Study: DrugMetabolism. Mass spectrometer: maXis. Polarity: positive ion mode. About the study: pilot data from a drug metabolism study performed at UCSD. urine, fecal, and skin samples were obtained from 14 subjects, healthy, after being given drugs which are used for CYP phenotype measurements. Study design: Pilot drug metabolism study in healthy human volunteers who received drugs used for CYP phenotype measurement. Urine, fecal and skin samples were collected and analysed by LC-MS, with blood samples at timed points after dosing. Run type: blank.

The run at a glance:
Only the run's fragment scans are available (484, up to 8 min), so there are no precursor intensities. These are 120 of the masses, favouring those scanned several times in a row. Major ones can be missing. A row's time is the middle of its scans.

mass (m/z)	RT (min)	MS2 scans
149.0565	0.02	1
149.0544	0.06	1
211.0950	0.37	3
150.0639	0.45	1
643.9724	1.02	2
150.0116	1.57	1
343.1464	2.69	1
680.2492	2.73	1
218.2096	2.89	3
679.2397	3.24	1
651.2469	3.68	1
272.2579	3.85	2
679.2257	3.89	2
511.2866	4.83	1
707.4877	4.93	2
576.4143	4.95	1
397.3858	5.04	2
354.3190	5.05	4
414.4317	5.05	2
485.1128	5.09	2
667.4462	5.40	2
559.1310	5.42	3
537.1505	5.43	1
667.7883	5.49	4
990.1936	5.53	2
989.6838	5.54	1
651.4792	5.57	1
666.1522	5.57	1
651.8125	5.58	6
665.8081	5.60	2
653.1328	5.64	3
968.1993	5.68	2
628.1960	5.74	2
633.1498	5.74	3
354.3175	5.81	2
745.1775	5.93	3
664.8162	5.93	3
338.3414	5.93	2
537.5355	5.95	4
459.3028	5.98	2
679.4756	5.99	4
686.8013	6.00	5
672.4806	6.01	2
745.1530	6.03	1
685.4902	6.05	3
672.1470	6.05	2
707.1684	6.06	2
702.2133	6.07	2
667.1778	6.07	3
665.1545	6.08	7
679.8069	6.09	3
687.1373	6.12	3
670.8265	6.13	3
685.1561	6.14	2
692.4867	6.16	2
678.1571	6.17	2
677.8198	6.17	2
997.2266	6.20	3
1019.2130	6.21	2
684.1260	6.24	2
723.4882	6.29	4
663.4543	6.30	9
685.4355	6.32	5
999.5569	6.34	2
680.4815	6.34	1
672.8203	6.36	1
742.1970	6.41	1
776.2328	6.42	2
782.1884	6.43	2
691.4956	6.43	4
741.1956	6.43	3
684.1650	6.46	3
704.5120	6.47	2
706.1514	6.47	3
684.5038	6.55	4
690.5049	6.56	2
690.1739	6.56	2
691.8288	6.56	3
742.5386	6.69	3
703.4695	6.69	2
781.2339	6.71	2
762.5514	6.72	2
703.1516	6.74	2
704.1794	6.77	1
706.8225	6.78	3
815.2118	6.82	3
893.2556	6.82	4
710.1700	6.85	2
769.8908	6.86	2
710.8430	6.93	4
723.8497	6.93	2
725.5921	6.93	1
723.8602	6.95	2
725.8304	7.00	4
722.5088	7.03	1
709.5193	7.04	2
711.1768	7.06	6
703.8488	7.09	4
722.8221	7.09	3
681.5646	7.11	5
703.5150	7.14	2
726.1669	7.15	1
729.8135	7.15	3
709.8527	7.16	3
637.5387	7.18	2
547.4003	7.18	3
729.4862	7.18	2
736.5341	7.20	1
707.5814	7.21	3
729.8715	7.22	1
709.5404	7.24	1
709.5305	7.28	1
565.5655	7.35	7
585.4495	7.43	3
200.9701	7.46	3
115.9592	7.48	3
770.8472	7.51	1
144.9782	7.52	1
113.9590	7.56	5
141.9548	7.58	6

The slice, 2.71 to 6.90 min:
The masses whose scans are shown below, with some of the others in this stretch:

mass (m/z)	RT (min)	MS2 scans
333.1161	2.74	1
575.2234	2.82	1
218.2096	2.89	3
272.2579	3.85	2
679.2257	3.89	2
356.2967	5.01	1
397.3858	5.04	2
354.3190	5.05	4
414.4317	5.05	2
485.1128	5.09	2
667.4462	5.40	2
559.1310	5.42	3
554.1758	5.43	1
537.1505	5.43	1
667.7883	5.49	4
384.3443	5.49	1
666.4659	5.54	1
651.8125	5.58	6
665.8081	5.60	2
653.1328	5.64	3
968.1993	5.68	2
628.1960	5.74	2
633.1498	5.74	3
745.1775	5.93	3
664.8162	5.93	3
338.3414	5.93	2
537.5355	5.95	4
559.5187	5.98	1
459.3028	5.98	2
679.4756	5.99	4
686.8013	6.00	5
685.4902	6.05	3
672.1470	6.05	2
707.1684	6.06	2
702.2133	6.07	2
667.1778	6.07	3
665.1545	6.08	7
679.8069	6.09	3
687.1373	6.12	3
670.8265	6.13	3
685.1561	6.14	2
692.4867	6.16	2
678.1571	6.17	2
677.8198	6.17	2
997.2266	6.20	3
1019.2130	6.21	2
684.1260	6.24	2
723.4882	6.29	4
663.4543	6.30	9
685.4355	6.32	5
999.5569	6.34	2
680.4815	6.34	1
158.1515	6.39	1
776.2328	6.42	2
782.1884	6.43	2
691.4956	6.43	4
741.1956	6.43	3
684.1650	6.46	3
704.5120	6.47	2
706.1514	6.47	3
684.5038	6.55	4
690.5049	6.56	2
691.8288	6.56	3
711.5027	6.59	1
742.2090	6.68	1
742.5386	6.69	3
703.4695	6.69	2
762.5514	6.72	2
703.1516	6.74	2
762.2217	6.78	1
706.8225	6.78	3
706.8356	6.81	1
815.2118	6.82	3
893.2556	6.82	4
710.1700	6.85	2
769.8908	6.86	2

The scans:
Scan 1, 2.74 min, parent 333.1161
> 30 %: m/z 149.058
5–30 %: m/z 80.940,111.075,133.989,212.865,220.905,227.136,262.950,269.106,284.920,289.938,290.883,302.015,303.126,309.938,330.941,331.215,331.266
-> Ion formula probably C19H19ClN2Na+. Another ion of the same compound would help confirm this. Much of the strong signal is not assigned to this ion.

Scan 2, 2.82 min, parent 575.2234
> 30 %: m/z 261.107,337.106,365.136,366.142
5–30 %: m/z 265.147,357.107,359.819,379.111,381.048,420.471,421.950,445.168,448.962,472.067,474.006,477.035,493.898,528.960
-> Formula candidates: C28H35N2O11+, score 0.09.

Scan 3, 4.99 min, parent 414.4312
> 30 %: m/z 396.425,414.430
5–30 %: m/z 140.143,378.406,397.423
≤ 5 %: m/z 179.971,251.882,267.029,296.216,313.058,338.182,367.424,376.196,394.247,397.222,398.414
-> Precursor loses 2 H2O to 378.406. Small ions: 140.143 C9H18N+.

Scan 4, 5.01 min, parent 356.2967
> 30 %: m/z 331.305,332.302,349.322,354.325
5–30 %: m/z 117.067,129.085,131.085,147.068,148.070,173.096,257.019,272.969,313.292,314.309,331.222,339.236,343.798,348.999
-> Precursor loses HNCO to 313.292. Small ions: 131.085 C10H11+.

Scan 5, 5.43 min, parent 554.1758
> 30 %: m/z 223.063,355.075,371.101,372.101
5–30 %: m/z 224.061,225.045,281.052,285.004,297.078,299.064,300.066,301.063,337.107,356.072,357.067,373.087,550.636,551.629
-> Reads as siloxane background ion. Estimated probability 0.95.

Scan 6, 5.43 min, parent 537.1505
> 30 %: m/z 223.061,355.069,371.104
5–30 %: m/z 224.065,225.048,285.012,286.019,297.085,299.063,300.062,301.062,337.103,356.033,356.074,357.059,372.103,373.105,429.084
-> Reads as siloxane background ion. Estimated probability 0.95.

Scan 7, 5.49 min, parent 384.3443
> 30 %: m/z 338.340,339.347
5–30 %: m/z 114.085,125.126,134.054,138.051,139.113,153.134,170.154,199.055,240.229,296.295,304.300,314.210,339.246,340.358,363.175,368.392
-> Ion formula probably C23H46NO3+. This scan alone may not settle the call. Estimated probability 0.90.
Annotated peaks:
  340.358 = C22H46NO+
  338.340 = C22H44NO+
  304.300 = C21H38N+
  296.295 = C19H38NO+
  240.229 = C15H30NO+
  170.154 = C10H20NO+

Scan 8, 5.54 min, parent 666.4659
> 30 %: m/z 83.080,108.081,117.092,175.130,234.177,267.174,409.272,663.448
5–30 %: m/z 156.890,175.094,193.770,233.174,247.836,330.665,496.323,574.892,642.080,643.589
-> Small ions: 117.092 C6H13O2+, 108.081 C7H10N+.

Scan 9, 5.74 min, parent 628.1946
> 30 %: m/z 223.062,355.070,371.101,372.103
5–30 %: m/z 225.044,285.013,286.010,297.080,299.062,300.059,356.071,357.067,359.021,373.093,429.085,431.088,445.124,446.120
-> Reads as siloxane background ion. Estimated probability 0.95.

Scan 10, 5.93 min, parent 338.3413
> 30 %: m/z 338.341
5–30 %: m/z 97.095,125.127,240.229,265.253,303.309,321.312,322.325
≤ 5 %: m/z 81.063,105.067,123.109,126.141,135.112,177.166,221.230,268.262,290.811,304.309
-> Ion C22H44NO+, likely [M+H]+ of C22H43NO; structure open.

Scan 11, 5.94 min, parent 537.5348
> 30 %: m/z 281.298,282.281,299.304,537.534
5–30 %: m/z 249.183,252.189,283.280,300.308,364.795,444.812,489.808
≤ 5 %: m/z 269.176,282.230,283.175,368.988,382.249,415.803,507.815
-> Composition C34H69N2O2+; not identified further. This scan alone may not settle the call.

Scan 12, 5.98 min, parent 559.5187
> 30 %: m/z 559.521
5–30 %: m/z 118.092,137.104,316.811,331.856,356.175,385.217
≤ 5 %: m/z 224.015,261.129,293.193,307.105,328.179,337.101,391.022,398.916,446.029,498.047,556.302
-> Ion formula probably C34H68N2NaO2+. Another ion of the same compound would help confirm this.

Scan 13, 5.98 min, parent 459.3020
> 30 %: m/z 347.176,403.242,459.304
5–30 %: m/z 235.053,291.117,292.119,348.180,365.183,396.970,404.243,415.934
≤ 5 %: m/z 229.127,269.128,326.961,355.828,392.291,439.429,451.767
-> Tentatively bis(2,4-ditert-butylphenyl) hydrogen phosphite, CC(C)(C)c1ccc(OP(O)Oc2ccc(C(C)(C)C)cc2C(C)(C)C)c(C(C)(C)C)c1 (C28H43O3P, [M+H]+). Estimated probability 0.51. Likely class: Benzene and substituted derivatives.
Ranked candidates for C28H43O3P [M+H]+:
  bis(2,4-ditert-butylphenyl) hydrogen phosphite, CC(C)(C)c1ccc(OP(O)Oc2ccc(C(C)(C)C)cc2C(C)(C)C)c(C(C)(C)C)c1: 51%
  bis(2,6-ditert-butylphenyl) hydrogen phosphite, CC(C)(C)c1cccc(C(C)(C)C)c1OP(O)Oc1c(C(C)(C)C)cccc1C(C)(C)C: 3%
  none of these: 46%
Annotated peaks:
  459.304 = precursor
  403.242 = C24H36O3P+
  347.176 = C20H28O3P+
  269.128 = C14H22O3P+

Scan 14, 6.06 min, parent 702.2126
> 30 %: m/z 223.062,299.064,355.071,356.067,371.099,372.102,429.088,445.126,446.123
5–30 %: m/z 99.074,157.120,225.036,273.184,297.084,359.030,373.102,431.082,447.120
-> Reads as siloxane background ion. Estimated probability 0.95.

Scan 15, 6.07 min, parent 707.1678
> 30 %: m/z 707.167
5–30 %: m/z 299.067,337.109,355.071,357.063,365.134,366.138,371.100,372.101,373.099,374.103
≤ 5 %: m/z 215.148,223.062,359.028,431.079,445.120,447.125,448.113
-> Formula candidates: C32H35O16S+, score 0.10.

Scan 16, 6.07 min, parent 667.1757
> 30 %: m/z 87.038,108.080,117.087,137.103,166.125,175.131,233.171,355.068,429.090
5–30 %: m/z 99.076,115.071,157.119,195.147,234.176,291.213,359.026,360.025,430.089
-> Reads as siloxane background ion. This scan alone may not settle the call. Estimated probability 0.93.

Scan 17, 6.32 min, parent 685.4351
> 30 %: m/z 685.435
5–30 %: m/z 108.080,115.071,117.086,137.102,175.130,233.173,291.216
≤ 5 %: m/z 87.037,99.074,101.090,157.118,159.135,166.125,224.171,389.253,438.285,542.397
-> Composition C42H63NaO4P+; not identified further. Another ion of the same compound would help confirm this.

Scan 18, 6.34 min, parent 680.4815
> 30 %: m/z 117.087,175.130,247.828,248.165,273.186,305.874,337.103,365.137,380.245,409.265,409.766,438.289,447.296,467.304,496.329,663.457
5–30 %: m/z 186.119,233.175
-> Ion formula probably C42H67NO4P+. This scan alone may not settle the call.

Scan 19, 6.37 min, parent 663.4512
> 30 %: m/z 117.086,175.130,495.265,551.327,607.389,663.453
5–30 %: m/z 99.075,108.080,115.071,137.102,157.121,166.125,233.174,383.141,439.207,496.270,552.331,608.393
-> Tentatively Tris(2,4-di-tert-butylphenyl)phosphate, CC(C)(C)c1ccc(OP(=O)(Oc2ccc(C(C)(C)C)cc2C(C)(C)C)Oc2ccc(C(C)(C)C)cc2C(C)(C)C)c(C(C)(C)C)c1 (C42H63O4P, [M+H]+).

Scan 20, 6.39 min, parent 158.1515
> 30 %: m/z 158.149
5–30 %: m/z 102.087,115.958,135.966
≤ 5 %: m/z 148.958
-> Reads as inorganic or metal-containing ion. This scan alone may not settle the call. Estimated probability 0.74.

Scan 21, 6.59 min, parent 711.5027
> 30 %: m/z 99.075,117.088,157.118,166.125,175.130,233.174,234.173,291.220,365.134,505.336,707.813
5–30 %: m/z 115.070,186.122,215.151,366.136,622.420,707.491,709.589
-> Not annotated.

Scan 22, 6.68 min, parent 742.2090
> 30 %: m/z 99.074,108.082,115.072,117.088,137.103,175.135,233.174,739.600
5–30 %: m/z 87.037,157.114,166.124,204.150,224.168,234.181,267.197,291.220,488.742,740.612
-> Small ions: 166.124 C10H16NO+, 108.082 C7H10N+.

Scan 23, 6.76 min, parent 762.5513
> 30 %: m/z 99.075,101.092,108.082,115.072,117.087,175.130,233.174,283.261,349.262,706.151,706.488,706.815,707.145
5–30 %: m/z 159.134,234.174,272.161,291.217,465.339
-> Precursor loses C4H8 to 706.488. Small ions: 108.082 C7H10N+.

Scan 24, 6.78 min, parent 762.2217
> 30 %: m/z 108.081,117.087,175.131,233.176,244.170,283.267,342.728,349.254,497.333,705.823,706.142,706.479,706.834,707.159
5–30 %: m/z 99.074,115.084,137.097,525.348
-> Small ions: 137.097 C9H13O+, 108.081 C7H10N+.

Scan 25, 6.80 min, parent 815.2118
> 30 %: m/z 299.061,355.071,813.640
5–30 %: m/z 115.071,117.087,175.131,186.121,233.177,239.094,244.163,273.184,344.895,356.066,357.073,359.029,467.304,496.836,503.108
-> Reads as siloxane background ion. This scan alone may not settle the call. Estimated probability 0.93.

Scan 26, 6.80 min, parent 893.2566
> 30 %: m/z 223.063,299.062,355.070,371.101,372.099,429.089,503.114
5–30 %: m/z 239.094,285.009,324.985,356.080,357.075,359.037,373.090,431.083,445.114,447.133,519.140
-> Reads as siloxane background ion. This scan alone may not settle the call. Estimated probability 0.93.

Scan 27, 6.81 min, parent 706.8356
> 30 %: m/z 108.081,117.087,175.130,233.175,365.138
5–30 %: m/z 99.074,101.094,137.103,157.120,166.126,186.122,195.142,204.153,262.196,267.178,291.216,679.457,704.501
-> Small ions: 108.081 C7H10N+.

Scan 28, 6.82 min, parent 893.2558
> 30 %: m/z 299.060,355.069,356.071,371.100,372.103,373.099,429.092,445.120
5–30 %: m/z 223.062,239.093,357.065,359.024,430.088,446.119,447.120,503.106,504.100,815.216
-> Reads as siloxane background ion. This scan alone may not settle the call. Estimated probability 0.93.

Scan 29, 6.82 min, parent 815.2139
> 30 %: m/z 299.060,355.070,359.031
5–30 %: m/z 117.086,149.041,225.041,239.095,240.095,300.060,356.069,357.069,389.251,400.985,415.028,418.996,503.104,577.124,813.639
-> Reads as siloxane background ion. Estimated probability 0.95.

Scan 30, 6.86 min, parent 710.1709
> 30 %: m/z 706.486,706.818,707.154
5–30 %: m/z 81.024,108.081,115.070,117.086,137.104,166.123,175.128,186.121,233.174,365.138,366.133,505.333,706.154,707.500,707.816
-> Small ions: 166.123 C10H16NO+, 108.081 C7H10N+.

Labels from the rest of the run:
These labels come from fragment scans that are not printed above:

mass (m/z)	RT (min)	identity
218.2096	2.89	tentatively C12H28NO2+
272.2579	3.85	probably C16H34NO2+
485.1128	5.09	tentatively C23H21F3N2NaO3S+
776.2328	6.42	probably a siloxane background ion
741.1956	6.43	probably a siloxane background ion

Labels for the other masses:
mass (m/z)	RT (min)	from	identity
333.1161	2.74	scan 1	tentatively C19H19ClN2Na+ (the spectrum may be mixed)
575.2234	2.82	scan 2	unknown
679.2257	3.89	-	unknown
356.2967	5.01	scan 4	unknown
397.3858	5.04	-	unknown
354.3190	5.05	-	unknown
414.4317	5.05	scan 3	unknown
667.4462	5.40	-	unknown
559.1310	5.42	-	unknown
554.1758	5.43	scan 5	probably a siloxane background ion
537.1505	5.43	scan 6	probably a siloxane background ion
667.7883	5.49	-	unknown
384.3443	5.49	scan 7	tentatively C23H46NO3+
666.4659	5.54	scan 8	unknown
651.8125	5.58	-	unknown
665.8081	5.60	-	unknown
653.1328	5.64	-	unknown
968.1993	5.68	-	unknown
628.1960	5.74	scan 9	probably a siloxane background ion
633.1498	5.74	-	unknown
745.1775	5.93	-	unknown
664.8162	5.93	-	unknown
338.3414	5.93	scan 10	probably C22H43NO [M+H]+
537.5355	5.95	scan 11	probably C34H69N2O2+
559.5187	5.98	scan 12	tentatively C34H68N2NaO2+
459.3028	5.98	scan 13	tentatively bis(2,4-ditert-butylphenyl) hydrogen phosphite, C28H43O3P [M+H]+, usually a lab contaminant
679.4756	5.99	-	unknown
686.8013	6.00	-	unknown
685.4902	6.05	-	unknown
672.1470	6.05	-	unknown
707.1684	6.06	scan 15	unknown
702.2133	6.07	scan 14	probably a siloxane background ion
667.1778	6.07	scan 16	probably a siloxane background ion
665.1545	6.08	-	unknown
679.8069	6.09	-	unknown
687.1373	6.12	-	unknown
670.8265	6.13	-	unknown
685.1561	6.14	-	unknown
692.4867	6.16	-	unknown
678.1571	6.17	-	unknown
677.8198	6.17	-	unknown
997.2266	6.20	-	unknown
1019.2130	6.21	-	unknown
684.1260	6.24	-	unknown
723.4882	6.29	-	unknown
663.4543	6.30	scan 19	tentatively Tris(2,4-di-tert-butylphenyl)phosphate, C42H63O4P [M+H]+, usually a lab contaminant
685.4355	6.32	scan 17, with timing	probably [M+Na]+ of the molecule that gives 663.4543 (tentatively Tris(2,4-di-tert-butylphenyl)phosphate), usually a lab contaminant
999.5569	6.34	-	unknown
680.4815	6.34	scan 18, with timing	probably [M+NH4]+ of the molecule that gives 663.4543 (tentatively Tris(2,4-di-tert-butylphenyl)phosphate), usually a lab contaminant
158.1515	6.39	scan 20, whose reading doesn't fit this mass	unknown
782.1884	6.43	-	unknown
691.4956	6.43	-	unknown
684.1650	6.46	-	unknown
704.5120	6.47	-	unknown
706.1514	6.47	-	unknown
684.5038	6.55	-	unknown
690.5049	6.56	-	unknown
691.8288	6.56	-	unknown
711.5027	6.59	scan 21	unknown
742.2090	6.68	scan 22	unknown
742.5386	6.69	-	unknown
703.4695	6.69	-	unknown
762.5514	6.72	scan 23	unknown
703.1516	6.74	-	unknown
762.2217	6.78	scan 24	unknown
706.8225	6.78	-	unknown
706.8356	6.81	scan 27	unknown
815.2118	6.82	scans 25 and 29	probably a siloxane background ion
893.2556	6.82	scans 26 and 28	probably a siloxane background ion
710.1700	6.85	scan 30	unknown
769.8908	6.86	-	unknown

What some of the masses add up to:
- At 6.30 min, 3 masses probably come from one molecule, tentatively Tris(2,4-di-tert-butylphenyl)phosphate (C42H63O4P), usually a lab contaminant: 663.4543 [M+H]+, 685.4355 [M+Na]+ and 680.4815 [M+NH4]+.